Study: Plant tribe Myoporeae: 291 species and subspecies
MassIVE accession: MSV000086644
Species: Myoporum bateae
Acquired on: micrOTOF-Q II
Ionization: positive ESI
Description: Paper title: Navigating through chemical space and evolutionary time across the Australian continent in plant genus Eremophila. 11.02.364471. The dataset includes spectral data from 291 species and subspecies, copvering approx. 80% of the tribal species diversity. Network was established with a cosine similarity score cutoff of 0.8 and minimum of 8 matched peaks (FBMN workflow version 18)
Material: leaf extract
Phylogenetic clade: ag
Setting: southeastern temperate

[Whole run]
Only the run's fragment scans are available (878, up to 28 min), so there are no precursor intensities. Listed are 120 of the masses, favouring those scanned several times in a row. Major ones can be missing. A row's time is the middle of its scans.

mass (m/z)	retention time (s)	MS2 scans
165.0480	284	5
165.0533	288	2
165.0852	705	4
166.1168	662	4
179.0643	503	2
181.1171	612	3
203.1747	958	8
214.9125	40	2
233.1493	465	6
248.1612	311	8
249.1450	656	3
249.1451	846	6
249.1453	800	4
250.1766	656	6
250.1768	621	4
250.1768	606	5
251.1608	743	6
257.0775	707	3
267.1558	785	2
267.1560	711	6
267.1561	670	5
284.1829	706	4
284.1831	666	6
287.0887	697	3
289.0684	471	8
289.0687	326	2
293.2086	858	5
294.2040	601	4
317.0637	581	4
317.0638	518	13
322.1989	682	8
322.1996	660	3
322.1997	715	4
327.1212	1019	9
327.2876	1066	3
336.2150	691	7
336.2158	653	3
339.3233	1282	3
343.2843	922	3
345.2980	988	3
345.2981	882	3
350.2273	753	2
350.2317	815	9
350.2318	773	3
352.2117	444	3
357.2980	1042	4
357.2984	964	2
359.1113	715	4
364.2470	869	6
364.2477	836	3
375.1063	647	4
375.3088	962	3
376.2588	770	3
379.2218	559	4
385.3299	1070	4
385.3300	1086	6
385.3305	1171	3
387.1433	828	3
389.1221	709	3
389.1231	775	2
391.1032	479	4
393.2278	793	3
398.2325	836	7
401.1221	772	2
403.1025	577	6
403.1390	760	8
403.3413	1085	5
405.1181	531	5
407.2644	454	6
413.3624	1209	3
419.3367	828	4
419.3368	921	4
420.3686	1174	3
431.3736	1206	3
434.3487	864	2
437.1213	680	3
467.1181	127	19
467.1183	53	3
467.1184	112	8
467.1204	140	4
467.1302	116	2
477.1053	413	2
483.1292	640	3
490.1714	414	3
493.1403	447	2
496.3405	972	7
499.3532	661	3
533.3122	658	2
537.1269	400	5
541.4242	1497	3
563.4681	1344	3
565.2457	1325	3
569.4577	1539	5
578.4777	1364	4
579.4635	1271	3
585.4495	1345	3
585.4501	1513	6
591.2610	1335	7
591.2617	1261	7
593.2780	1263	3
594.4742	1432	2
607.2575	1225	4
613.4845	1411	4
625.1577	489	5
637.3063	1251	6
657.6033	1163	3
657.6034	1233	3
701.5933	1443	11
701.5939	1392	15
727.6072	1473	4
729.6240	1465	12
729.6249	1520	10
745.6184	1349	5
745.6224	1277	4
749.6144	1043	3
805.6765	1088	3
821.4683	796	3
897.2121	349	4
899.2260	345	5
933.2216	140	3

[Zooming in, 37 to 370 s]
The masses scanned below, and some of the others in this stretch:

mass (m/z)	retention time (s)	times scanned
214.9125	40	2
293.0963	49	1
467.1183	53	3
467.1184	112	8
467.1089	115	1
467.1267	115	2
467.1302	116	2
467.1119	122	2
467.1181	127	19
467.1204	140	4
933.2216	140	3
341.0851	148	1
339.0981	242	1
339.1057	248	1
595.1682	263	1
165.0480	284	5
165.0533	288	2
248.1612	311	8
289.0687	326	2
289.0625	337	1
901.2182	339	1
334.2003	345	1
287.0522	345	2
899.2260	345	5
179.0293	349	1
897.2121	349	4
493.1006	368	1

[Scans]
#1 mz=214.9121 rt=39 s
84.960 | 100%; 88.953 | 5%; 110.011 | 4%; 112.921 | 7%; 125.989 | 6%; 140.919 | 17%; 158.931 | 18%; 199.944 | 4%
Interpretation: Likely inorganic or metal-containing ion.

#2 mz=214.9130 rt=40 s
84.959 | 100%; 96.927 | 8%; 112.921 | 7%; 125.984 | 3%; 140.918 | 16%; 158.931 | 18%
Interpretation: Likely inorganic or metal-containing ion. A better scan would help confirm this.

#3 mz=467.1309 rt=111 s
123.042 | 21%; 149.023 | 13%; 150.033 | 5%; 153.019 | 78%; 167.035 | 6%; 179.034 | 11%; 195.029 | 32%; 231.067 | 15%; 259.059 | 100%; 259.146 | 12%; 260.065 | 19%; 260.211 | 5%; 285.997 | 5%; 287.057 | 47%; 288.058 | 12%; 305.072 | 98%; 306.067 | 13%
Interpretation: Candidate ion formulas, none certain: C20H23N2O11+, score 0.09.

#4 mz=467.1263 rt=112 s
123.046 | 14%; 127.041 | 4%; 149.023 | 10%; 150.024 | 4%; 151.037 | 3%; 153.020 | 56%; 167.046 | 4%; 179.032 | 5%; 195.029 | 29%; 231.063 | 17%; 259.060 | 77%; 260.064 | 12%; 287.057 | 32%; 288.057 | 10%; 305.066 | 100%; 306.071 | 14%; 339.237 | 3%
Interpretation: Candidate ion formulas, none certain: C20H23N2O11+, score 0.24.

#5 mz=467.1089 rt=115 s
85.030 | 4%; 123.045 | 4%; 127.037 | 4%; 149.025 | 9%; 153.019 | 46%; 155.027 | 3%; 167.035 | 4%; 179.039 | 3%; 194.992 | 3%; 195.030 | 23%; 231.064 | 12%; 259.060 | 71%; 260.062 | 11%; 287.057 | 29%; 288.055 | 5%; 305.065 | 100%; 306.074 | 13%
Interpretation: Candidate ion formulas, none certain: C20H23N2O9S+, score 0.13.

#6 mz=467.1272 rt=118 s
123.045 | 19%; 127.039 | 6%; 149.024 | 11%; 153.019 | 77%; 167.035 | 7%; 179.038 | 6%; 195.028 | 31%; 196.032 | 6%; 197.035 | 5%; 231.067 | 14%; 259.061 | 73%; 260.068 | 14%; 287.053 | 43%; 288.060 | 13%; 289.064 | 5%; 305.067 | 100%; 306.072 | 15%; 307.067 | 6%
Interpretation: Candidate ion formulas, none certain: C20H23N2O11+, score 0.18.

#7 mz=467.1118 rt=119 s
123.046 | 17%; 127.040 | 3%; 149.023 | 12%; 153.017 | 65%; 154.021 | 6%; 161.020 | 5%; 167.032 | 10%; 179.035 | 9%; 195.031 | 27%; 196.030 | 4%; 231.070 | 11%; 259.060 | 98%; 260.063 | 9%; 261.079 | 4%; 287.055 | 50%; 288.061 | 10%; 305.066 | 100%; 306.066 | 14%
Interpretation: Tentatively Helicioside B, O=C1c2c(OC3OC(CO)C(O)C(O)C3O)cc(O)cc2OC(c2ccc(O)c(O)c2)C1O or a related isomer (C21H22O12, [M+H]+). Class: Flavonoids.

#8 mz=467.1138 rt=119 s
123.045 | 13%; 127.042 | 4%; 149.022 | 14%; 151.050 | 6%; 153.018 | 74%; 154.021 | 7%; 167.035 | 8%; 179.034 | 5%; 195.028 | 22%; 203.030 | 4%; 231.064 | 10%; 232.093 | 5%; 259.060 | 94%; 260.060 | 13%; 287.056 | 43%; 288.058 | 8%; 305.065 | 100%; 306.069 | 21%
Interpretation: Tentatively Helicioside B, O=C1c2c(OC3OC(CO)C(O)C(O)C3O)cc(O)cc2OC(c2ccc(O)c(O)c2)C1O or a related isomer (C21H22O12, [M+H]+). Class: Flavonoids.

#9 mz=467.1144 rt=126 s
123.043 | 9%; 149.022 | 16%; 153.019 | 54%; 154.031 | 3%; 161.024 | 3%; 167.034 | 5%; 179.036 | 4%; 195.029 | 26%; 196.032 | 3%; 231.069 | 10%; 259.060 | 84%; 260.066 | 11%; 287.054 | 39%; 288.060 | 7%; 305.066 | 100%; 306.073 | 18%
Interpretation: Peaks explained: 305.066 C15H13O7+, 259.060 C14H11O5+. Tentatively Helicioside B, O=C1c2c(OC3OC(CO)C(O)C(O)C3O)cc(O)cc2OC(c2ccc(O)c(O)c2)C1O or a related isomer (C21H22O12, [M+H]+). Class: Flavonoids.

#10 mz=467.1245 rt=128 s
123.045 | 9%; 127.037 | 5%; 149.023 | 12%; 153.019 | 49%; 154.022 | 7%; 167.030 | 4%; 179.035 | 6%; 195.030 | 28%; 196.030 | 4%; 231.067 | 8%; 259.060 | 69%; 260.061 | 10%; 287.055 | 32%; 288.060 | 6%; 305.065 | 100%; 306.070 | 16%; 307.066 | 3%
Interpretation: Candidate ion formulas, none certain: C20H23N2O11+, score 0.10.

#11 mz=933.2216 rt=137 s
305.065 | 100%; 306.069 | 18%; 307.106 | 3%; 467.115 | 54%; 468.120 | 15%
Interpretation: [2M+H]+ of C21H22O12; probably Taxifolin 7-glucoside, O=C1c2c(O)cc(OC3OC(CO)C(O)C(O)C3O)cc2OC(c2ccc(O)c(O)c2)C1O or a near isomer. Class: Flavonoids. This ion alone may not settle the call.

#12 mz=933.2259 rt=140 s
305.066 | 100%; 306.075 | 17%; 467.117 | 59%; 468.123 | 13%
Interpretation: [2M+H]+ of C21H22O12; probably Taxifolin 7-glucoside, O=C1c2c(O)cc(OC3OC(CO)C(O)C(O)C3O)cc2OC(c2ccc(O)c(O)c2)C1O or a near isomer. This ion alone may not settle the call.

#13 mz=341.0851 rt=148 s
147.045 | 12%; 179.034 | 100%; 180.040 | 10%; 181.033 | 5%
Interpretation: Tentative composition C15H17O9+.
Ranked candidates for C15H16O9 [M+H]+: Esculin, O=c1ccc2cc(OC3OC(CO)C(O)C(O)C3O)c(O)cc2o1 (0.32) | not listed (0.68)

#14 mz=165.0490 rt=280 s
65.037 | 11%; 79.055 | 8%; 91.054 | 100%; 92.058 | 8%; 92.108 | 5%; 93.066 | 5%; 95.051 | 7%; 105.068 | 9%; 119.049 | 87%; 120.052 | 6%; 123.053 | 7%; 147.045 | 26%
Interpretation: Low-mass fragments fit 79.055 C6H7+.

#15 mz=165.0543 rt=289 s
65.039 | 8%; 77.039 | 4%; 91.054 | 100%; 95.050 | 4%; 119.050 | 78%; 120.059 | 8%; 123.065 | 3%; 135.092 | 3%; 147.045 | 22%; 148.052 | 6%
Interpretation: Peaks explained: 147.045 C9H7O2+, 119.050 C8H7O+, 95.050 C6H7O+, 91.054 C7H7+, 77.039 C6H5+, 65.039 C5H5+. Ion formula C9H9O3+; adduct and structure open. Class: Cinnamic acids and derivatives.

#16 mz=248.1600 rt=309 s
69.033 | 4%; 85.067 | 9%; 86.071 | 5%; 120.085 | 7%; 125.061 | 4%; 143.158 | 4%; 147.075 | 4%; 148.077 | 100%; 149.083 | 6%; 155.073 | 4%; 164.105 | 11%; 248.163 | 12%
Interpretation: Candidate ion formulas, none certain: C10H22N3O4+, score 0.27.

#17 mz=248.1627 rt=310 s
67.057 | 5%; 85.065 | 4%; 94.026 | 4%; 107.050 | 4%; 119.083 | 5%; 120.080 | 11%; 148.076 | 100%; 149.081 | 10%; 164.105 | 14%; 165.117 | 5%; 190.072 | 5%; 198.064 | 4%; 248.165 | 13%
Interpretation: Candidate ion formulas, none certain: C15H22NO2+, score 0.72. If right, neutral C15H21NO2, [M+H]+.

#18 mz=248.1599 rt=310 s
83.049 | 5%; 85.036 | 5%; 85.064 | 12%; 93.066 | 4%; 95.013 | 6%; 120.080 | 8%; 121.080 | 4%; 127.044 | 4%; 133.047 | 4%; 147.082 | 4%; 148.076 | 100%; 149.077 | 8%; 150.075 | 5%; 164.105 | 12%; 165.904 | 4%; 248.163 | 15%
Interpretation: Candidate ion formulas, none certain: C10H22N3O4+, score 0.27.

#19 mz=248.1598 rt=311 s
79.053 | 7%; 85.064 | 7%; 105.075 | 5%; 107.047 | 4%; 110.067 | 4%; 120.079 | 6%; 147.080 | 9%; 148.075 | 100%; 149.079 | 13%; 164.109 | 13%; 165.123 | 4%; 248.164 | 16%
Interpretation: Candidate ion formulas, none certain: C10H22N3O4+, score 0.40.

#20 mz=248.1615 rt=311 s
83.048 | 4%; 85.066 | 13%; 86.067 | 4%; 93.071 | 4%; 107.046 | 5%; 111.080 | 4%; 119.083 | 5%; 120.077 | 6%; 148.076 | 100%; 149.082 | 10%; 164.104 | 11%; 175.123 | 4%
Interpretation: Candidate ion formulas, none certain: C15H22NO2+, score 0.38.

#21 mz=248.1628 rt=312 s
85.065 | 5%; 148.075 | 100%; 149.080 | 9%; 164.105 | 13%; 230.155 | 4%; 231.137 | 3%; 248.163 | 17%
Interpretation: Candidate ion formulas, none certain: C15H22NO2+, score 0.83. If right, neutral C15H21NO2, [M+H]+.

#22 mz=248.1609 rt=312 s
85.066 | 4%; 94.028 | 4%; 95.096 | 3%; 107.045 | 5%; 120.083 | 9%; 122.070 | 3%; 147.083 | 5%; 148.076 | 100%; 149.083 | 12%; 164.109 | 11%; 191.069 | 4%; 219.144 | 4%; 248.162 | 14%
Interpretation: Candidate ion formulas, none certain: C15H22NO2+, score 0.29.

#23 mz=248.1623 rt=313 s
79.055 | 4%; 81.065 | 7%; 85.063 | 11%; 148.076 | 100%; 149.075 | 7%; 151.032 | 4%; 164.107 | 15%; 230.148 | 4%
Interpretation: Candidate ion formulas, none certain: C15H22NO2+, score 0.71. If right, neutral C15H21NO2, [M+H]+. Under C15H22NO2+: peaks explained: 164.107 C10H14NO+, 148.076 C9H10NO+.

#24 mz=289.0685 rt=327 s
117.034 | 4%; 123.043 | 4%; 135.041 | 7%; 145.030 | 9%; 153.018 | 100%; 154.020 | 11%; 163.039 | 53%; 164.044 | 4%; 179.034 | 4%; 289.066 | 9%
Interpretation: Assigned ions: 163.039 C9H7O3+, 153.018 C7H5O4+, 145.030 C9H5O2+. Putatively Eriodictyol (C15H12O6, [M+H]+): O1c2cc(O)cc(O)c2C(=O)CC1c1ccc(O)c(O)c1 The spectrum does not separate it from 3-(3,4-Dihydroxyphenyl)-1-(2,4,6-trihydroxyphenyl)prop-2-en-1-one (O=C(C=Cc1ccc(O)c(O)c1)c1c(O)cc(O)cc1O). Compound class: Phenylpropanoids and polyketides > Flavonoids.

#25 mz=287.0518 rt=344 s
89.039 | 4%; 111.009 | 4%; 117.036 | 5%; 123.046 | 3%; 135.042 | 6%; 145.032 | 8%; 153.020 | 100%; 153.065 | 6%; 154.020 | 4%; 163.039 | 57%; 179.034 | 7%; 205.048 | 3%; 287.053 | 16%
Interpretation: Fragment formulas: 179.034 C9H7O4+, 163.039 C9H7O3+, 153.020 C7H5O4+. Ion formula C15H11O6+; adduct and structure open.

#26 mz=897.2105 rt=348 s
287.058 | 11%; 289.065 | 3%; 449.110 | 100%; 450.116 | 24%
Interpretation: Ion formula C42H41O22+; adduct and structure open. Class: Flavonoids.

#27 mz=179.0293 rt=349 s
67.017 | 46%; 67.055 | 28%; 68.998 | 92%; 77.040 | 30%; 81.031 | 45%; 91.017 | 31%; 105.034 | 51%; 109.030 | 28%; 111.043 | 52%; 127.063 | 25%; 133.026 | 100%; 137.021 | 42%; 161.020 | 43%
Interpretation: Candidate ion formulas, none certain: C7H8NaO4+, score 0.13. Mass differences fit H2O to 161.020, C2H2O to 137.021, CH2O2 to 133.026.

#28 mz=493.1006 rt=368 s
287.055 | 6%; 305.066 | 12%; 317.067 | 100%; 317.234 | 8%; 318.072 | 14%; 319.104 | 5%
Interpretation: Tentative composition C22H21O13+. A better scan would help confirm this.

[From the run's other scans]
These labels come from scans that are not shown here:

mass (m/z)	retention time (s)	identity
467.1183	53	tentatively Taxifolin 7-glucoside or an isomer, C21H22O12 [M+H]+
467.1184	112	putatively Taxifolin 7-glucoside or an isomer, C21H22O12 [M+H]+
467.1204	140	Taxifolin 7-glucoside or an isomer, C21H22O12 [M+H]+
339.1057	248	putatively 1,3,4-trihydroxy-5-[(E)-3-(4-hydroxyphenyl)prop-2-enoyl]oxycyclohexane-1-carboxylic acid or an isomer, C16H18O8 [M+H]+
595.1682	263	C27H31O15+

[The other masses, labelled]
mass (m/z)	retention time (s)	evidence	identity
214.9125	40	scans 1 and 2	probably an inorganic or metal-containing ion
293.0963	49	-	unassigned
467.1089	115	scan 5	unassigned
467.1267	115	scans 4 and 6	unassigned
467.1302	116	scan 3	unassigned
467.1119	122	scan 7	tentatively Helicioside B or an isomer, C21H22O12 [M+H]+
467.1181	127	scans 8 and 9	tentatively Helicioside B or an isomer, C21H22O12 [M+H]+
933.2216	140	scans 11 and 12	likely Taxifolin 7-glucoside or an isomer, C21H22O12 [2M+H]+
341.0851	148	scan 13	tentatively C15H17O9+
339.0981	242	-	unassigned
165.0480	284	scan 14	unassigned
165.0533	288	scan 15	C9H9O3+
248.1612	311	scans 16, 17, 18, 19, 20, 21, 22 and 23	unassigned
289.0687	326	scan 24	putatively Eriodictyol or an isomer, C15H12O6 [M+H]+
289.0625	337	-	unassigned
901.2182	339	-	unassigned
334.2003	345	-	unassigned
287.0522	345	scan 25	C15H11O6+
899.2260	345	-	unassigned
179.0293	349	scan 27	unassigned
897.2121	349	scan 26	C42H41O22+
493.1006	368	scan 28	tentatively C22H21O13+